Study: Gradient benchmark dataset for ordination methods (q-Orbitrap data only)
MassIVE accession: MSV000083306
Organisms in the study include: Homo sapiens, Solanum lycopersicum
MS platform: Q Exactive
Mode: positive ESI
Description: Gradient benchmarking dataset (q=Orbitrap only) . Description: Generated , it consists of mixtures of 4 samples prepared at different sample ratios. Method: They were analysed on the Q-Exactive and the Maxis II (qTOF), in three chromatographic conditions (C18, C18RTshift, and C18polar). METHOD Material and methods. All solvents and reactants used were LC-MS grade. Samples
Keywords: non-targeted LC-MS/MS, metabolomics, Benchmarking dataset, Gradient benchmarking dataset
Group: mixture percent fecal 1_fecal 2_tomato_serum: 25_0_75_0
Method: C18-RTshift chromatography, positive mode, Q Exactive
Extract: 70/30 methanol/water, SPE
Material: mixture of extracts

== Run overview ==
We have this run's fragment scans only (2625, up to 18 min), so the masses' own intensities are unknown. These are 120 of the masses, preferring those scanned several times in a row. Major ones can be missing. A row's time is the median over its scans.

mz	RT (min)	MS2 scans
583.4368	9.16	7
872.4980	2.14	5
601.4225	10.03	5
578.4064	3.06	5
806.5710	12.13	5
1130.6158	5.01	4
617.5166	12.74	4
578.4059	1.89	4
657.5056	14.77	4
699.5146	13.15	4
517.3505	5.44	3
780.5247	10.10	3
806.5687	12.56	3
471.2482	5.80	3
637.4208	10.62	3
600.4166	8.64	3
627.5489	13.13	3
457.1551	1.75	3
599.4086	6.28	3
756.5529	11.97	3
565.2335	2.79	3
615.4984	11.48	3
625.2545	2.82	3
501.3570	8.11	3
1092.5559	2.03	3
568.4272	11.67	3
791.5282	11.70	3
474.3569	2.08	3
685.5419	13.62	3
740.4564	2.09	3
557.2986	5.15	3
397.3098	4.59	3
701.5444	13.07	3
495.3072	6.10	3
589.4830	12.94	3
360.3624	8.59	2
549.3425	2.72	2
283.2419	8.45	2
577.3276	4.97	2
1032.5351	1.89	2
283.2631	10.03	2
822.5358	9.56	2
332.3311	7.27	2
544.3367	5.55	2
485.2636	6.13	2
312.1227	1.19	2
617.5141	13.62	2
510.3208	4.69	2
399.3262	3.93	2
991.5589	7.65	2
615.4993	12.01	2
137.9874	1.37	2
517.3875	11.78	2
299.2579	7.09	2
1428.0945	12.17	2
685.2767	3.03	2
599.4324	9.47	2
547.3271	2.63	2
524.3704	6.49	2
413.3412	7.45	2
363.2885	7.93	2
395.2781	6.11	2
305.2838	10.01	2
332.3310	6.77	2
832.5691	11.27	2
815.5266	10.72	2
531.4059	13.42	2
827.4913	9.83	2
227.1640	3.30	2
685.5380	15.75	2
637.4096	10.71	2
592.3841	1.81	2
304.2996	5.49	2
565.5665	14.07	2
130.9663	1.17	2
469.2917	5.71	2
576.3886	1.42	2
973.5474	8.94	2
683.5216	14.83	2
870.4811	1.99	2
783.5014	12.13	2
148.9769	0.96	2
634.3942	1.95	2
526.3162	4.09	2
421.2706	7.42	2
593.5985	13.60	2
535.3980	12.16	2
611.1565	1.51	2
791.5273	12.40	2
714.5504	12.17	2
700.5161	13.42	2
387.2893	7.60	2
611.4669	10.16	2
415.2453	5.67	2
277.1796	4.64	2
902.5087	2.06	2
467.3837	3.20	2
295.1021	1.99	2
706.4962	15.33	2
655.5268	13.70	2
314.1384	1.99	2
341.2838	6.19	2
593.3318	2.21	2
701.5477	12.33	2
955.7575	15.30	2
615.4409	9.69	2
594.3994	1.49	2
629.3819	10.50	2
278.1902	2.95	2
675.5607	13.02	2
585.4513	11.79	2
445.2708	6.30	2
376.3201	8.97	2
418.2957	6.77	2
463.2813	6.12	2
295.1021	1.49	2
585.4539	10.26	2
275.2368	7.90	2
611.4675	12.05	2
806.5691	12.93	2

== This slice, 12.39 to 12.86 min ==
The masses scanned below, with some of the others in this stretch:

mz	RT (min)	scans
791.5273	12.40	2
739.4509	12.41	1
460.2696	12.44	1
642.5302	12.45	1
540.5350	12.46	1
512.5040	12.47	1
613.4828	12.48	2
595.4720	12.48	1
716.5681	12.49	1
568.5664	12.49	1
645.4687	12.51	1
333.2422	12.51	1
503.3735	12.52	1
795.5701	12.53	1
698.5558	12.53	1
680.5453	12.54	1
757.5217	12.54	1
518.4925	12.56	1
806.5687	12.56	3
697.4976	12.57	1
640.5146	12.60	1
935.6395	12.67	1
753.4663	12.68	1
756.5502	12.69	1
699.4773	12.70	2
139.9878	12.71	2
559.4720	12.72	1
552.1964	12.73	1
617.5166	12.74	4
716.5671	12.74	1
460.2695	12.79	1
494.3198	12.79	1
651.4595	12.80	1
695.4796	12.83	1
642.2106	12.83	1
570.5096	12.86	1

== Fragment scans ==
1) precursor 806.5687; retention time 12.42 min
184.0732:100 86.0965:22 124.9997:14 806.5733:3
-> Fragments are those of a phosphatidylcholine. Mass fits PC 38:6, C46H80NO8P, as [M+H]+.
Peak assignments:
- 806.5733 precursor
- 184.0732 C5H15NO4P+
- 124.9997 C2H6O4P+
- 86.0965 C5H12N+

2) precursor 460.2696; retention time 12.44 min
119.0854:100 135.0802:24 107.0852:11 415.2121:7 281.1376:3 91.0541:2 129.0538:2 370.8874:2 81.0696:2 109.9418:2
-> Candidate ion formulas, none certain: C26H38NO6+ 0.80. If C26H38NO6+: fragment formulas: 415.2121 C24H31O6+, 135.0802 C9H11O+, 119.0854 C9H11+, 107.0852 C8H11+. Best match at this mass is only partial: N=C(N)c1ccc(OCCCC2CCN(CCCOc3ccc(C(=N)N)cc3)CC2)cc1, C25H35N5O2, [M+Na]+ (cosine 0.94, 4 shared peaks).

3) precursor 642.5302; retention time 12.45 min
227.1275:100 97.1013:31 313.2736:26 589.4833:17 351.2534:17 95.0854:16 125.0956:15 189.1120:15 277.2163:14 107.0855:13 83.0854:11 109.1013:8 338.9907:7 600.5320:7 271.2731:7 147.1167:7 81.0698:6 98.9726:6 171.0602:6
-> Ion formula C37H72NO7+; adduct and structure open. Confidence 0.99.
Peak assignments:
- 589.4833 C37H65O5+ (2 H2O + NH3 lost)
- 351.2534 C21H35O4+
- 313.2736 C19H37O3+
- 277.2163 C18H29O2+
- 227.1275 C12H19O4+
- 189.1120 C9H17O4+
- 125.0956 C8H13O+
- 109.1013 C8H13+
- 107.0855 C8H11+
- 97.1013 C7H13+
- 95.0854 C7H11+
- 83.0854 C6H11+
- 81.0698 C6H9+

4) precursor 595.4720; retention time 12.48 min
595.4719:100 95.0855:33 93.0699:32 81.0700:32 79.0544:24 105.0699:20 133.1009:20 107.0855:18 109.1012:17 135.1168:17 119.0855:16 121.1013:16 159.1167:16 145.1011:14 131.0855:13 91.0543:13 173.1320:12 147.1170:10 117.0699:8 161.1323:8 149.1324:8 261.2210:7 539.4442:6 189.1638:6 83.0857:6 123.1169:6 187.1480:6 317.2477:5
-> Ion formula C39H63O4+; adduct and structure open. Confidence 1.00.
Peak assignments:
- 595.4719 precursor
- 539.4442 C36H59O3+ (C3H4O lost)
- 317.2477 C21H33O2+
- 261.2210 C18H29O+
- 189.1638 C14H21+
- 187.1480 C14H19+
- 173.1320 C13H17+
- 161.1323 C12H17+
- 159.1167 C12H15+
- 149.1324 C11H17+
- 145.1011 C11H13+
- 131.0855 C10H11+
- 119.0855 C9H11+
- 117.0699 C9H9+
- 109.1012 C8H13+
- 107.0855 C8H11+
- 105.0699 C8H9+
- 95.0855 C7H11+
- 93.0699 C7H9+
- 91.0543 C7H7+
- 83.0857 C6H11+
- 81.0700 C6H9+
- 79.0544 C6H7+

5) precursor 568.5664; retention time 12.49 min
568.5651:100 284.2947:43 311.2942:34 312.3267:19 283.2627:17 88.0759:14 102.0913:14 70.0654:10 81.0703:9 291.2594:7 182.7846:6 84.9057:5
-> Ion formula C36H74NO3+; adduct and structure open. Confidence 0.99.
Peak assignments:
- 568.5651 precursor
- 312.3267 C20H42NO+
- 311.2942 C20H39O2+
- 284.2947 C18H38NO+
- 283.2627 C18H35O2+
- 81.0703 C6H9+

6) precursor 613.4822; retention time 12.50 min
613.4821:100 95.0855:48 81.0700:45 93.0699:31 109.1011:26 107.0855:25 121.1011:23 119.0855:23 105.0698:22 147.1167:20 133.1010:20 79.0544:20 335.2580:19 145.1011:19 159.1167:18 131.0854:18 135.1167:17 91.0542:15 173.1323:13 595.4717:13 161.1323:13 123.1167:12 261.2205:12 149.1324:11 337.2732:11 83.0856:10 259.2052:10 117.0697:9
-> Ion formula C39H65O5+; adduct and structure open. Confidence 1.00.
Peak assignments:
- 613.4821 precursor
- 595.4717 C39H63O4+ (H2O lost)
- 337.2732 C21H37O3+
- 335.2580 C21H35O3+
- 261.2205 C18H29O+
- 259.2052 C18H27O+
- 173.1323 C13H17+
- 161.1323 C12H17+
- 159.1167 C12H15+
- 149.1324 C11H17+
- 145.1011 C11H13+
- 131.0854 C10H11+
- 119.0855 C9H11+
- 117.0697 C9H9+
- 109.1011 C8H13+
- 107.0855 C8H11+
- 105.0698 C8H9+
- 95.0855 C7H11+
- 93.0699 C7H9+
- 91.0542 C7H7+
- 83.0856 C6H11+
- 81.0700 C6H9+
- 79.0544 C6H7+

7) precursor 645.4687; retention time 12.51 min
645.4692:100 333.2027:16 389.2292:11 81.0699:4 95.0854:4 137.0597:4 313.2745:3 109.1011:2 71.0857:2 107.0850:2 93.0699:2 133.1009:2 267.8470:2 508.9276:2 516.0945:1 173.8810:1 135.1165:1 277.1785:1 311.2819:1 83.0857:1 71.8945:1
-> Best ion formula, uncertain: C37H66NaO7+. Confidence 0.73.
Peak assignments:
- 645.4692 precursor
- 389.2292 C21H34NaO5+
- 333.2027 C18H30NaO4+
- 313.2745 C19H37O3+
- 137.0597 C8H9O2+
- 109.1011 C8H13+
- 107.0850 C8H11+
- 95.0854 C7H11+
- 93.0699 C7H9+
- 83.0857 C6H11+
- 81.0699 C6H9+
- 71.0857 C5H11+

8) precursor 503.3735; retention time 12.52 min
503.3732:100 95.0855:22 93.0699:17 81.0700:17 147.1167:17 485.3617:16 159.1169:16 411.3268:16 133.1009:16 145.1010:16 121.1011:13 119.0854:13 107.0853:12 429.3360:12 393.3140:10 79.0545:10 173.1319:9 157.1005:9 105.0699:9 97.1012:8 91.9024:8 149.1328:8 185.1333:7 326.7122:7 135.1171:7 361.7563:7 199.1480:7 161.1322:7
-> Ion formula C31H51O5+; adduct and structure open. Confidence 0.91.
Peak assignments:
- 503.3732 precursor
- 485.3617 C31H49O4+ (H2O lost)
- 429.3360 C28H45O3+ (C3H6O2 lost)
- 411.3268 C28H43O2+ (C3H8O3 lost)
- 393.3140 C28H41O+
- 199.1480 C15H19+
- 173.1319 C13H17+
- 161.1322 C12H17+
- 159.1169 C12H15+
- 157.1005 C12H13+
- 149.1328 C11H17+
- 145.1010 C11H13+
- 119.0854 C9H11+
- 107.0853 C8H11+
- 105.0699 C8H9+
- 97.1012 C7H13+
- 95.0855 C7H11+
- 93.0699 C7H9+
- 81.0700 C6H9+
- 79.0545 C6H7+

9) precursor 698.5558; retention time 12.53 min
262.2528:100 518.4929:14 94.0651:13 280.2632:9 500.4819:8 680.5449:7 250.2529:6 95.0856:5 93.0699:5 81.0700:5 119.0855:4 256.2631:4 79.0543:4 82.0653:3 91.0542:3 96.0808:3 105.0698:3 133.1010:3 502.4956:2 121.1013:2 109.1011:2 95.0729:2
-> C40H76NO8+; most likely C40H75NO8 as [M+H]+. No structure assigned. Confidence 0.99.
Peak assignments:
- 680.5449 C40H74NO7+ (H2O lost)
- 518.4929 C34H64NO2+ (C6H12O6 lost)
- 500.4819 C34H62NO+ (C6H14O7 lost)
- 280.2632 C18H34NO+
- 262.2528 C18H32N+
- 250.2529 C17H32N+
- 95.0856 C7H11+
- 94.0651 C6H8N+
- 93.0699 C7H9+
- 81.0700 C6H9+

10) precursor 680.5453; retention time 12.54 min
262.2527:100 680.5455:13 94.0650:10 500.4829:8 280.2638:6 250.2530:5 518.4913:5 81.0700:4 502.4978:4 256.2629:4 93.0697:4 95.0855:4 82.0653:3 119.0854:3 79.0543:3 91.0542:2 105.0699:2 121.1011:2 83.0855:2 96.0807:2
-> Elutes with scan 9, and the two masses fit one molecule, C40H75NO8, as [M+H]+ there and [M+H-H2O]+ here. That would make the ion C40H74NO7+.
Peak assignments:
- 680.5455 precursor
- 518.4913 C34H64NO2+ (C6H10O5 lost)
- 502.4978 C34H64NO+ (C6H10O6 lost)
- 500.4829 C34H62NO+ (C6H12O6 lost)
- 280.2638 C18H34NO+
- 262.2527 C18H32N+
- 256.2629 C16H34NO+
- 250.2530 C17H32N+
- 94.0650 C6H8N+
- 81.0700 C6H9+

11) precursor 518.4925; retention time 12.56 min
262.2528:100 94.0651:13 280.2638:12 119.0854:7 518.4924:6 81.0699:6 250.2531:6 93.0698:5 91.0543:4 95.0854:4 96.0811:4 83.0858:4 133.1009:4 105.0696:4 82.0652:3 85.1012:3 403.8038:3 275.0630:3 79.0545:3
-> C34H64NO2+; most likely C34H65NO3 as [M+H-H2O]+. No structure assigned. Confidence 0.95.
Peak assignments:
- 518.4924 precursor
- 280.2638 C18H34NO+
- 262.2528 C18H32N+
- 250.2531 C17H32N+
- 119.0854 C9H11+
- 96.0811 C6H10N+
- 95.0854 C7H11+
- 94.0651 C6H8N+
- 93.0698 C7H9+
- 91.0543 C7H7+
- 81.0699 C6H9+

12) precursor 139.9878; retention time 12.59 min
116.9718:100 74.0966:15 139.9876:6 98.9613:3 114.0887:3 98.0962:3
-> Reads as inorganic or metal-containing ion. This scan alone may not settle the call. Confidence 0.78.

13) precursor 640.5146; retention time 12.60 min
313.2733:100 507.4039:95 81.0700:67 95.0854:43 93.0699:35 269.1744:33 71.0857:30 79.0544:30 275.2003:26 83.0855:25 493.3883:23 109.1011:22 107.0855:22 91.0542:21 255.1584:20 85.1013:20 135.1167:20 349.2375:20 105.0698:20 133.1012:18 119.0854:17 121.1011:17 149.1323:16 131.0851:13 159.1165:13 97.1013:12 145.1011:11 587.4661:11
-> C37H70NO7+; most likely C37H66O7 as [M+NH4]+. No structure assigned. Confidence 0.76.
Peak assignments:
- 587.4661 C37H63O5+ (2 H2O + NH3 lost)
- 507.4039 C31H55O5+ (C6H15NO2 lost)
- 493.3883 C30H53O5+ (C7H17NO2 lost)
- 349.2375 C21H33O4+
- 313.2733 C19H37O3+
- 275.2003 C18H27O2+
- 269.1744 C15H25O4+
- 255.1584 C14H23O4+
- 159.1165 C12H15+
- 149.1323 C11H17+
- 145.1011 C11H13+
- 131.0851 C10H11+
- 119.0854 C9H11+
- 109.1011 C8H13+
- 107.0855 C8H11+
- 105.0698 C8H9+
- 97.1013 C7H13+
- 95.0854 C7H11+
- 93.0699 C7H9+
- 91.0542 C7H7+
- 85.1013 C6H13+
- 83.0855 C6H11+
- 81.0700 C6H9+
- 79.0544 C6H7+
- 71.0857 C5H11+

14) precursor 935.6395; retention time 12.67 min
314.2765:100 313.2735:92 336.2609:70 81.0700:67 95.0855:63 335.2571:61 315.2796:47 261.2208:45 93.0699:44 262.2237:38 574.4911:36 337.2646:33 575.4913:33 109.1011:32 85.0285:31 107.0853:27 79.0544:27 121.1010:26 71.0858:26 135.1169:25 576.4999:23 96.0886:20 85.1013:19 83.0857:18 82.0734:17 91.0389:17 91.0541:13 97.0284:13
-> Small ions: 109.1011 C8H13+, 107.0853 C8H11+, 97.0284 C5H5O2+, 95.0855 C7H11+, 93.0699 C7H9+, 91.0541 C7H7+, 91.0389 C3H7O3+, 85.1013 C6H13+, 85.0285 C4H5O2+, 83.0857 C6H11+, 81.0700 C6H9+, 79.0544 C6H7+, 71.0858 C5H11+. No confident formula. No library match.

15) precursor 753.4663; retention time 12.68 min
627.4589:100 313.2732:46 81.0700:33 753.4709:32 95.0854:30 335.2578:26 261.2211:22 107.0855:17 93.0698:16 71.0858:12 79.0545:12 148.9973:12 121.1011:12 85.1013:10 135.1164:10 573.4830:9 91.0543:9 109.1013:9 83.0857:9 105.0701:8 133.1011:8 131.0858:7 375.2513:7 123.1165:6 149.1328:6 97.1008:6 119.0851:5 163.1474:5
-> Small ions: 149.1328 C11H17+, 131.0858 C10H11+, 119.0851 C9H11+, 109.1013 C8H13+, 107.0855 C8H11+, 105.0701 C8H9+, 97.1008 C7H13+, 95.0854 C7H11+, 93.0698 C7H9+, 91.0543 C7H7+, 85.1013 C6H13+, 83.0857 C6H11+, 81.0700 C6H9+, 79.0545 C6H7+, 71.0858 C5H11+. Candidate ion formulas, none certain: C41H66N2NaO9+ 0.11. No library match.

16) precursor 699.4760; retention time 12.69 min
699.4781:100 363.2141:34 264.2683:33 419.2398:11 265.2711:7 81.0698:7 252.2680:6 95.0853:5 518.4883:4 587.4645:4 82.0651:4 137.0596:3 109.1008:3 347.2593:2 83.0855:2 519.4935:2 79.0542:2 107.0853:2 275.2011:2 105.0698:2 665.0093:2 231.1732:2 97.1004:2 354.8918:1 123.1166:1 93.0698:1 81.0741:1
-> Small ions: 137.0596 C8H9O2+, 109.1008 C8H13+, 107.0853 C8H11+, 95.0853 C7H11+, 83.0855 C6H11+, 82.0651 C5H8N+, 81.0698 C6H9+, 79.0542 C6H7+. No confident formula. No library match.

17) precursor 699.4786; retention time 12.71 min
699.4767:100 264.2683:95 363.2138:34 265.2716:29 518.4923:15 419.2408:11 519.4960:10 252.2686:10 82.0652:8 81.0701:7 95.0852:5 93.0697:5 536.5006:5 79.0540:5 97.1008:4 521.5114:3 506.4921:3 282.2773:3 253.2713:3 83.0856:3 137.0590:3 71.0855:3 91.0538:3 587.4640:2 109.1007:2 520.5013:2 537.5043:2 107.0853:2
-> Small ions: 95.0852 C7H11+, 93.0697 C7H9+, 82.0652 C5H8N+, 81.0701 C6H9+. No confident formula. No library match.

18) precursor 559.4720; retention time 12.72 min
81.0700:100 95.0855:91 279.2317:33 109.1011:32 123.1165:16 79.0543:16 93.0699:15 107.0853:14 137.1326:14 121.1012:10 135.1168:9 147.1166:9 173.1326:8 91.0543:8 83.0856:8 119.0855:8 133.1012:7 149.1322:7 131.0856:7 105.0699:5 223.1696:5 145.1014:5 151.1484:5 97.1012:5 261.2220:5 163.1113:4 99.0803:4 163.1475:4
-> Best ion formula, uncertain: C36H63O4+. Confidence 0.82.
Peak assignments:
- 279.2317 C18H31O2+
- 261.2220 C18H29O+
- 223.1696 C14H23O2+
- 173.1326 C13H17+
- 163.1113 C11H15O+
- 151.1484 C11H19+
- 149.1322 C11H17+
- 145.1014 C11H13+
- 137.1326 C10H17+
- 131.0856 C10H11+
- 119.0855 C9H11+
- 109.1011 C8H13+
- 107.0853 C8H11+
- 105.0699 C8H9+
- 99.0803 C6H11O+
- 97.1012 C7H13+
- 95.0855 C7H11+
- 93.0699 C7H9+
- 91.0543 C7H7+
- 83.0856 C6H11+
- 81.0700 C6H9+
- 79.0543 C6H7+

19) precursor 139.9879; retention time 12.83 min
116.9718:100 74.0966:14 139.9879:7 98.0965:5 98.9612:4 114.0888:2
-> Reads as inorganic or metal-containing ion. Confidence 0.80.

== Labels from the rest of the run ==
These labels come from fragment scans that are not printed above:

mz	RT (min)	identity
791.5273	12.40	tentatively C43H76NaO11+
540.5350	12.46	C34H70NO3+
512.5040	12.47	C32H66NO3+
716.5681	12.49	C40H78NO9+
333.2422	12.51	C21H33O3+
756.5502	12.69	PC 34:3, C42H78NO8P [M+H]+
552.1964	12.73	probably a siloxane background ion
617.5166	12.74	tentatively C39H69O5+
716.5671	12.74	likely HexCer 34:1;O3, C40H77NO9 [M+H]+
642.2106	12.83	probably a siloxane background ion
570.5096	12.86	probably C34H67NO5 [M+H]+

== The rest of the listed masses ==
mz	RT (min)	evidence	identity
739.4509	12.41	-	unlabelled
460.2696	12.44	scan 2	unlabelled
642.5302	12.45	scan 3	C37H72NO7+
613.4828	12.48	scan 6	C39H65O5+
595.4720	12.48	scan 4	C39H63O4+
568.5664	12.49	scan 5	C36H74NO3+
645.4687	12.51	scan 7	tentatively C37H66NaO7+
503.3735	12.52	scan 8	C31H51O5+
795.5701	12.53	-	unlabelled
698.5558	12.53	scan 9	probably C40H75NO8 [M+H]+
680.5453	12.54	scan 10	probably C40H75NO8 [M+H-H2O]+
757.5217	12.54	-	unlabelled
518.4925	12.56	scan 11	probably C34H65NO3 [M+H-H2O]+
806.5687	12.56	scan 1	PC 38:6, C46H80NO8P [M+H]+
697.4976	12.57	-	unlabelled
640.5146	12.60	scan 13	probably C37H66O7 [M+NH4]+
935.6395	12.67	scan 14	unlabelled
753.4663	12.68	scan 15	unlabelled
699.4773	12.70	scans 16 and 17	unlabelled
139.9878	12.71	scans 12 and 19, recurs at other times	probably an inorganic or metal-containing ion (perhaps background, or a peak's tail)
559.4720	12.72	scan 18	tentatively C36H63O4+
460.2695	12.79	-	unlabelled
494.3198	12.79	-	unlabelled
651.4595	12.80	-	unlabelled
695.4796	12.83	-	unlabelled